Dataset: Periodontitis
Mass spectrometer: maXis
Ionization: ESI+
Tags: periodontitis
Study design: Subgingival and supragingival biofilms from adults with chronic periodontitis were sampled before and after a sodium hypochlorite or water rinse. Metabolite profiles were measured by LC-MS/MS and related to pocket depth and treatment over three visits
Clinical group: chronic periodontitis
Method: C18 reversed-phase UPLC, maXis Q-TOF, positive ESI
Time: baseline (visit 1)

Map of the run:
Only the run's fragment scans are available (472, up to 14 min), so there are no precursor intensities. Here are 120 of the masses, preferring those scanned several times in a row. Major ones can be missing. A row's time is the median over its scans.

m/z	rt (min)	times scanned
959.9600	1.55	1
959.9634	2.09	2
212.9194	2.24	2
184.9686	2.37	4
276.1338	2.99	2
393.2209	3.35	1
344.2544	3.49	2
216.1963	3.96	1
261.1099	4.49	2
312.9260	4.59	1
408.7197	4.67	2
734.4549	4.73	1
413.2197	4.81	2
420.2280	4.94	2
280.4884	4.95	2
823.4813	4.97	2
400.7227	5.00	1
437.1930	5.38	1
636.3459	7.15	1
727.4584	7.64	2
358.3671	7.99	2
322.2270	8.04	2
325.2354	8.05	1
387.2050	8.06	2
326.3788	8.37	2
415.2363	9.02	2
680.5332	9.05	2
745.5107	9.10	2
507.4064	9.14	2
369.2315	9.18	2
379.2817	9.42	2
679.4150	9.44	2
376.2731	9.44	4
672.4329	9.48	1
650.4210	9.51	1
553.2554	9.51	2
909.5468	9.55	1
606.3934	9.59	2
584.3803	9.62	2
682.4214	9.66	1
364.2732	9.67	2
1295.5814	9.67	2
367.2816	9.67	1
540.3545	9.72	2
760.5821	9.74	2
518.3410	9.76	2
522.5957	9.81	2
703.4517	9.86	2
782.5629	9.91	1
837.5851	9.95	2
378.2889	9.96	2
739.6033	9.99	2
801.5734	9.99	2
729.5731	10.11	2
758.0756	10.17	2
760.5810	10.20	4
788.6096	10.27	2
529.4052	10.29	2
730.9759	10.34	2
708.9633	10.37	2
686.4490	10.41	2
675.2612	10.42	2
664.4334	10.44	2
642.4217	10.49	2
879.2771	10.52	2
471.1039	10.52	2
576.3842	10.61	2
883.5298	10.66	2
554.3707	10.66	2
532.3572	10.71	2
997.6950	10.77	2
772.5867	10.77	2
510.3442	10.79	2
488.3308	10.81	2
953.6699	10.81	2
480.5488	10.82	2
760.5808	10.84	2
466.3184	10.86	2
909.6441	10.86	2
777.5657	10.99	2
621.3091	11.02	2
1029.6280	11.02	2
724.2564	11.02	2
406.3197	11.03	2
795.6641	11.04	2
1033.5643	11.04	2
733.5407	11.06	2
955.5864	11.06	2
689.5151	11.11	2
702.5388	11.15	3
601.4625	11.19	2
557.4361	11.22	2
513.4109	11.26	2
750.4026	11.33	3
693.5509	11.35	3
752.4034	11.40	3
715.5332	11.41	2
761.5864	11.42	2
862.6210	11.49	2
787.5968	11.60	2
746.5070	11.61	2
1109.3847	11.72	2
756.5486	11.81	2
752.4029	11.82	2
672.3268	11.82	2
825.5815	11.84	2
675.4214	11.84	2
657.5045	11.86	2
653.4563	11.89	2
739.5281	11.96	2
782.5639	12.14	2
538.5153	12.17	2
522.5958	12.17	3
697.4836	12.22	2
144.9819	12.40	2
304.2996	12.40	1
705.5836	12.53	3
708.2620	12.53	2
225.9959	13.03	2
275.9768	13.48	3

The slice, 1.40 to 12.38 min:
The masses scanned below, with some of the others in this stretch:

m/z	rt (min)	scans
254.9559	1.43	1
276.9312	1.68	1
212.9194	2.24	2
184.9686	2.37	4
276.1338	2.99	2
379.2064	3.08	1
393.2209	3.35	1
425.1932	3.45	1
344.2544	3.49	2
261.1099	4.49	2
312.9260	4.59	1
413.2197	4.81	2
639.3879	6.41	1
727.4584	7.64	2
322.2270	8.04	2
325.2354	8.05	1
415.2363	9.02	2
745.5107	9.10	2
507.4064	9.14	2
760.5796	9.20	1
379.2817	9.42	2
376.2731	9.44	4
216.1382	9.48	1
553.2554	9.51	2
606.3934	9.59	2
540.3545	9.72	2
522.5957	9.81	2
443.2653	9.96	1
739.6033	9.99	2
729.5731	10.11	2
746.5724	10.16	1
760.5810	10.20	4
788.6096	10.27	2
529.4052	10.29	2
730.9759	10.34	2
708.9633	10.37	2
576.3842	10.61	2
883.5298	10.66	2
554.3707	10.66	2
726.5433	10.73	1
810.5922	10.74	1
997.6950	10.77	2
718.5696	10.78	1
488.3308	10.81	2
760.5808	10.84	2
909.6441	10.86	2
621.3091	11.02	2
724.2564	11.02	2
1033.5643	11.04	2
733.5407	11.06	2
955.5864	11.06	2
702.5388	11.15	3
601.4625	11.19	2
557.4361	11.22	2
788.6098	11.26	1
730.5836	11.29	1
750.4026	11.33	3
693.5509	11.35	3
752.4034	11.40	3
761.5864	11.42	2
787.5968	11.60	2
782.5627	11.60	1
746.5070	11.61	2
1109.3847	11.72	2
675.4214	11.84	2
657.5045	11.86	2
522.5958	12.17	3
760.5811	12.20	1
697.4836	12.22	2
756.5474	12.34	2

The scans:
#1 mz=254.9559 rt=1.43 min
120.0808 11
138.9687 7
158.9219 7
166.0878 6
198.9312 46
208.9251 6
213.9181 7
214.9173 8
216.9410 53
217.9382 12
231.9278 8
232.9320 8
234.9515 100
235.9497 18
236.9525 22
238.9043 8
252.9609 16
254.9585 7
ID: Reads as inorganic or metal-containing ion. Confidence 0.80.

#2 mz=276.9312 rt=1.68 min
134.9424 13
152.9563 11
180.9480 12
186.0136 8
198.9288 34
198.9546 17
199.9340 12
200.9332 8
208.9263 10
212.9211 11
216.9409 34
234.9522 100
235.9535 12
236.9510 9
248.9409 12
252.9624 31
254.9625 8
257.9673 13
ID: Reads as inorganic or metal-containing ion. Confidence 0.80.

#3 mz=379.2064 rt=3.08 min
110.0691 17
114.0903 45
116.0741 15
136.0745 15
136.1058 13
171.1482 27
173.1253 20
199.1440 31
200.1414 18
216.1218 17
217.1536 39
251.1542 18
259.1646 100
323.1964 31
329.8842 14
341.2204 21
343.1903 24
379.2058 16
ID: Mass differences fit C6H10O5 to 217.1536, C6H12O6 to 199.1440.

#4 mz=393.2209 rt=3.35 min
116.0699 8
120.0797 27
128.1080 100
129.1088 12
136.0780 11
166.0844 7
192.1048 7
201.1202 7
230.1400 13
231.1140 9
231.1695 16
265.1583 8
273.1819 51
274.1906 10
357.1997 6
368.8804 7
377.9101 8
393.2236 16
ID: Mass differences fit C6H10O5 to 231.1695.

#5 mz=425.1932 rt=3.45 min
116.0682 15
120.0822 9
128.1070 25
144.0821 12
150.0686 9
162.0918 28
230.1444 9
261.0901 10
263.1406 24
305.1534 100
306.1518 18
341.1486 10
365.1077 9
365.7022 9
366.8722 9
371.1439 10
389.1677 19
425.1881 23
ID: Mass differences fit C6H10O5 to 263.1406.

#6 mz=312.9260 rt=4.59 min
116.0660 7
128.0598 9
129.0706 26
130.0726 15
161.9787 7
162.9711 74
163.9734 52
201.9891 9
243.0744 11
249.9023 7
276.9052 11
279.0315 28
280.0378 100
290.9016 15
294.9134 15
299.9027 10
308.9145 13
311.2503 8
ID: Mass differences fit 2 H2O to 276.9052.

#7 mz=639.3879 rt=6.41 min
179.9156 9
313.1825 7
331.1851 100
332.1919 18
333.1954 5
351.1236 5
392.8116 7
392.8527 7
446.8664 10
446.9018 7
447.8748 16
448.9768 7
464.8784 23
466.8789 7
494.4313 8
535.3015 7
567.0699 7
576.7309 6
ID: Ion formula probably C36H56NaO8+. Confidence 0.76.
Peak assignments: m/z 313.1825 C20H25O3+; m/z 331.1851 C18H28NaO4+

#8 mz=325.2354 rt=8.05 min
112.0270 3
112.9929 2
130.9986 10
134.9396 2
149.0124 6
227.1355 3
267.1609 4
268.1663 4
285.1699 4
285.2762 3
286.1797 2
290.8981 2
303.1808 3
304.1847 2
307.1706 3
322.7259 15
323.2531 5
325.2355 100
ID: Unknown.

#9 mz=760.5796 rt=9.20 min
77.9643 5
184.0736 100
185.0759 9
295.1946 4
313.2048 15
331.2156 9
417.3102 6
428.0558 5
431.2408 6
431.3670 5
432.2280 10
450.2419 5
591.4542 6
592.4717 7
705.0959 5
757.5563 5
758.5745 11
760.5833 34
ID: Ion C42H83NO8P+, likely [M+H]+ of C42H82NO8P; structure open. Confidence 0.75.
Peak assignments: m/z 184.0736 C5H15NO4P+; m/z 431.3670 C25H52O3P+; m/z 592.4717 C32H67NO6P+ (loss of C10H16O2); m/z 760.5833 precursor

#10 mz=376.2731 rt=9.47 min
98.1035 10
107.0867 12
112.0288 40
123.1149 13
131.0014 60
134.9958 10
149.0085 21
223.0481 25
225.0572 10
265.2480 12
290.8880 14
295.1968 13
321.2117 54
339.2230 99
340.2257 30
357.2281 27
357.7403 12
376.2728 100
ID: Unassigned.

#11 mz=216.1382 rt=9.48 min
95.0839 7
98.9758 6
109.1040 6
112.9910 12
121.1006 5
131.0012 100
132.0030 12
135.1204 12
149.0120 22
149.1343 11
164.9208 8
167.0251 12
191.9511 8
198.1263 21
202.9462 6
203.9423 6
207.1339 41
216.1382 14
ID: Mass differences fit H2O to 198.1263.

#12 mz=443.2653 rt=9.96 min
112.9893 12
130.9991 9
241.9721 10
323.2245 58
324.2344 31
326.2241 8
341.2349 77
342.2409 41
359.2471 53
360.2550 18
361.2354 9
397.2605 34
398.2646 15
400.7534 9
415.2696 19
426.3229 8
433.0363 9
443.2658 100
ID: Mass differences fit CO to 415.2696, CH2O2 to 397.2605.

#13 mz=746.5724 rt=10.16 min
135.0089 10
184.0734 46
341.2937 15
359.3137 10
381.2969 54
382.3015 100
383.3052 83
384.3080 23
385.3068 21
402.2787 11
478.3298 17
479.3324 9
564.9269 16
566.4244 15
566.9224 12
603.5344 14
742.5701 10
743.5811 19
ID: Ion formula probably C41H81NO8P+. Confidence 0.75.
Peak assignments: m/z 184.0734 C5H15NO4P+; m/z 359.3137 C21H43O4+; m/z 381.2969 C23H41O4+; m/z 478.3298 C24H49NO6P+; m/z 566.4244 C29H61NO7P+ (loss of C12H20O)

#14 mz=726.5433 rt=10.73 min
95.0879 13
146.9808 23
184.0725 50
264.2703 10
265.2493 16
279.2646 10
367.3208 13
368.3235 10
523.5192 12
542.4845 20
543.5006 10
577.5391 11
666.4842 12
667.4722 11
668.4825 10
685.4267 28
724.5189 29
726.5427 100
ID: Ion formula probably C39H78NNaO7P+. Another ion of the same compound would help confirm this. Confidence 0.67.
Peak assignments: m/z 146.9808 C2H5NaO4P+; m/z 264.2703 C18H34N+; m/z 265.2493 C16H34NaO+; m/z 279.2646 C17H36NaO+; m/z 666.4842 C36H70NNaO6P+ (loss of C3H8O); m/z 667.4722 C36H69NaO7P+ (loss of C3H9N); m/z 726.5427 precursor

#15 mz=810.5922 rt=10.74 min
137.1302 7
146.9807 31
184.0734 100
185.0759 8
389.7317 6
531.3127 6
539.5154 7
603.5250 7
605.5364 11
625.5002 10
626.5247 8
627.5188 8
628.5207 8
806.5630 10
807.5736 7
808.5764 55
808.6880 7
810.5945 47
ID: Ion formula probably C44H86NNaO8P+. Another ion of the same compound would help confirm this. Confidence 0.72.
Peak assignments: m/z 146.9807 C2H5NaO4P+; m/z 810.5945 precursor

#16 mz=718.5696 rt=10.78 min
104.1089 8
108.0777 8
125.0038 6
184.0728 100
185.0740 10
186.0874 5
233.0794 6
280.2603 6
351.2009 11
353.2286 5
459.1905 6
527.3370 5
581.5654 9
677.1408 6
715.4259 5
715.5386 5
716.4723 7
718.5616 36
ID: Probably PC O-32:1, C40H80NO7P, as [M+H]+. Confidence 0.81.
Peak assignments: m/z 104.1089 C5H14NO+; m/z 184.0728 C5H15NO4P+; m/z 186.0874 C5H17NO4P+

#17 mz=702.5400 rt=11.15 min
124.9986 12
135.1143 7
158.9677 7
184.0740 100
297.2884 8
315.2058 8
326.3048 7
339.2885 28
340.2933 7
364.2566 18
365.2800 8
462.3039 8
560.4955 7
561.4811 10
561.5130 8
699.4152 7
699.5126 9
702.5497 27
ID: Ion formula probably C39H77NO7P+. Confidence 0.69.
Peak assignments: m/z 124.9986 C2H6O4P+; m/z 158.9677 CH4O7P+; m/z 326.3048 C20H40NO2+; m/z 339.2885 C21H39O3+; m/z 365.2800 C19H42O4P+; m/z 462.3039 C23H45NO6P+; m/z 702.5497 precursor

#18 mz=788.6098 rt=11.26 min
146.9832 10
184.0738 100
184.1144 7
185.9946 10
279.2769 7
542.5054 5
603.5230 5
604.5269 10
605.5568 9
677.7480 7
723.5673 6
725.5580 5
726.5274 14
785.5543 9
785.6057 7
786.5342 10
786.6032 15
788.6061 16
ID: Tentatively the lipid PC 36:1 (C44H86NO8P, [M+H]+). Confidence 0.51.
Peak assignments: m/z 146.9832 C4H4O4P+; m/z 184.0738 C5H15NO4P+; m/z 184.1144 C13H14N+; m/z 185.9946 C6H5NO4P+; m/z 604.5269 C38H70NO4+; m/z 605.5568 C39H73O4+ (loss of C5H14NO4P); m/z 723.5673 C43H80O6P+

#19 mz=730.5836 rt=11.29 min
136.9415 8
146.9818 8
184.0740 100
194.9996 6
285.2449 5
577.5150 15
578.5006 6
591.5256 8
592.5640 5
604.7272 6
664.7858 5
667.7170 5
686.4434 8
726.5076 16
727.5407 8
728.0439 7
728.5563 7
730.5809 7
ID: Tentative formulas, best first: C41H80NO9+, score 0.17.

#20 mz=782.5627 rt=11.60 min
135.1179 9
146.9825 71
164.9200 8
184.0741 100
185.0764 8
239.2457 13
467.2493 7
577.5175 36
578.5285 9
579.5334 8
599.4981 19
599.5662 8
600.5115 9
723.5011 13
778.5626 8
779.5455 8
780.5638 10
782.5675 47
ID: Ion formula probably C42H82NNaO8P+. Confidence 0.58. Class: Glycerophospholipids.
Peak assignments: m/z 135.1179 C10H15+; m/z 146.9825 C2H5NaO4P+; m/z 723.5011 C39H73NaO8P+ (loss of C3H9N)

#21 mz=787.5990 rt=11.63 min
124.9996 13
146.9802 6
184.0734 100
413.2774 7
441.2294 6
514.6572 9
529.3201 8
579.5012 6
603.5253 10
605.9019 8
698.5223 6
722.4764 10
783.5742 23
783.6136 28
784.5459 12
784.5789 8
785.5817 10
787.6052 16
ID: Ion formula probably C43H84N2O8P+. Confidence 0.51.
Peak assignments: m/z 184.0734 C5H15NO4P+; m/z 698.5223 C43H73NO4P+; m/z 787.6052 precursor

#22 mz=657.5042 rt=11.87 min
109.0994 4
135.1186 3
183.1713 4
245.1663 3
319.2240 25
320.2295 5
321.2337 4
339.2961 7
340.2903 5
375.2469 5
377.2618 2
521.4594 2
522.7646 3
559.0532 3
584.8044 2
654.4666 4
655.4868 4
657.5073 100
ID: Ion formula probably C39H70NaO6+.

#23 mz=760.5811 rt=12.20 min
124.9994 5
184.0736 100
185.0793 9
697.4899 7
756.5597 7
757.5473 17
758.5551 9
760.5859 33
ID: Tentatively the lipid PC 34:1 (C42H82NO8P, [M+H]+). Another ion of the same compound would help confirm this. Confidence 0.68.
Peak assignments: m/z 124.9994 C2H6O4P+; m/z 184.0736 C5H15NO4P+; m/z 760.5859 precursor

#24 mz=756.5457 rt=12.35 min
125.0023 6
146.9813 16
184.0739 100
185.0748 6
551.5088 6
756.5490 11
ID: Probably PC 34:3, C42H78NO8P, as [M+H]+. A better scan would help confirm this. Confidence 0.83.
Peak assignments: m/z 184.0739 C5H15NO4P+; m/z 551.5088 C35H67O4+; m/z 756.5490 precursor

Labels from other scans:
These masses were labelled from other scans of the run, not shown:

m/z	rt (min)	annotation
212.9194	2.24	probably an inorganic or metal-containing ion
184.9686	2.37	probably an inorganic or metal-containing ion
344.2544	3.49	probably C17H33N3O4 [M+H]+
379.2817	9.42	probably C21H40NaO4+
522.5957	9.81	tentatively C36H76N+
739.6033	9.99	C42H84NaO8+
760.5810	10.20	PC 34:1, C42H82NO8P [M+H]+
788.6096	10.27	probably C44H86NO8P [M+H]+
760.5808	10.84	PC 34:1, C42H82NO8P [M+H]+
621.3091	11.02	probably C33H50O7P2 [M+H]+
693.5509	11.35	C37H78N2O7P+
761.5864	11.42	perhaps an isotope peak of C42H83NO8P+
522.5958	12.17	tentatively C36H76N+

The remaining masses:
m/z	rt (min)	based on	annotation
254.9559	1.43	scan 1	probably an inorganic or metal-containing ion
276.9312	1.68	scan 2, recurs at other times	probably an inorganic or metal-containing ion (perhaps background, or a peak's tail)
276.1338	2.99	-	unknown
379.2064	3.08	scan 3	unknown
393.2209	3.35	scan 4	unknown
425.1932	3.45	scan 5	unknown
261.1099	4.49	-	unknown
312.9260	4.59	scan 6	unknown
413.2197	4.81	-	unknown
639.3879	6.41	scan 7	tentatively C36H56NaO8+
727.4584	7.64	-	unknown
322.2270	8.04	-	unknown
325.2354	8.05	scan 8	unknown
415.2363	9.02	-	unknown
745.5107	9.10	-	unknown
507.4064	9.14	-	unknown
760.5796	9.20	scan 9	probably C42H82NO8P [M+H]+
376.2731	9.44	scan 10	unknown
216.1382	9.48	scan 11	unknown
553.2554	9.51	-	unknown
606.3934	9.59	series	probably an ethoxylated polymer, in a series with steps of C2H4O
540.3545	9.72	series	probably an ethoxylated polymer, in a series with steps of C2H4O
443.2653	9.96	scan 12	unknown
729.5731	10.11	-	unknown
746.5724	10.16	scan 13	tentatively C41H81NO8P+
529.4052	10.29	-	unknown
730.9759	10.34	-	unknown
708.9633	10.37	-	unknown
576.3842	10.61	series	probably an ethoxylated polymer, in a series with steps of C2H4O
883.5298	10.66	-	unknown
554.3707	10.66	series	probably an ethoxylated polymer, in a series with steps of C2H4O
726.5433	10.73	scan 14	tentatively C39H78NNaO7P+
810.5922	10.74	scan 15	tentatively C44H86NNaO8P+
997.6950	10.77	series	probably an ethoxylated polymer, in a series with steps of C2H4O
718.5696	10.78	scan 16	likely PC O-32:1, C40H80NO7P [M+H]+
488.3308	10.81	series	probably an ethoxylated polymer, in a series with steps of C2H4O
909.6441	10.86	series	probably an ethoxylated polymer, in a series with steps of C2H4O
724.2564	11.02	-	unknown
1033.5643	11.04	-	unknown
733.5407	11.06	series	probably an ethoxylated polymer, in a series with steps of C2H4O
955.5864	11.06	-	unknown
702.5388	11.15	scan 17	tentatively C39H77NO7P+
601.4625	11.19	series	probably an ethoxylated polymer, in a series with steps of C2H4O
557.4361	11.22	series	probably an ethoxylated polymer, in a series with steps of C2H4O
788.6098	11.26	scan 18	tentatively PC 36:1, C44H86NO8P [M+H]+
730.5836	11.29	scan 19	unknown
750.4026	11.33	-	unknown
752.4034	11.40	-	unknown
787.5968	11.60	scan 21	tentatively C43H84N2O8P+
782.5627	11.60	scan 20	tentatively C42H82NNaO8P+
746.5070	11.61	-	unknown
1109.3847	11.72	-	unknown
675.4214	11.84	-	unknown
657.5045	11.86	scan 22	tentatively C39H70NaO6+
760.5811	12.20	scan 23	tentatively PC 34:1, C42H82NO8P [M+H]+
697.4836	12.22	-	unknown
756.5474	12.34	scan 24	likely PC 34:3, C42H78NO8P [M+H]+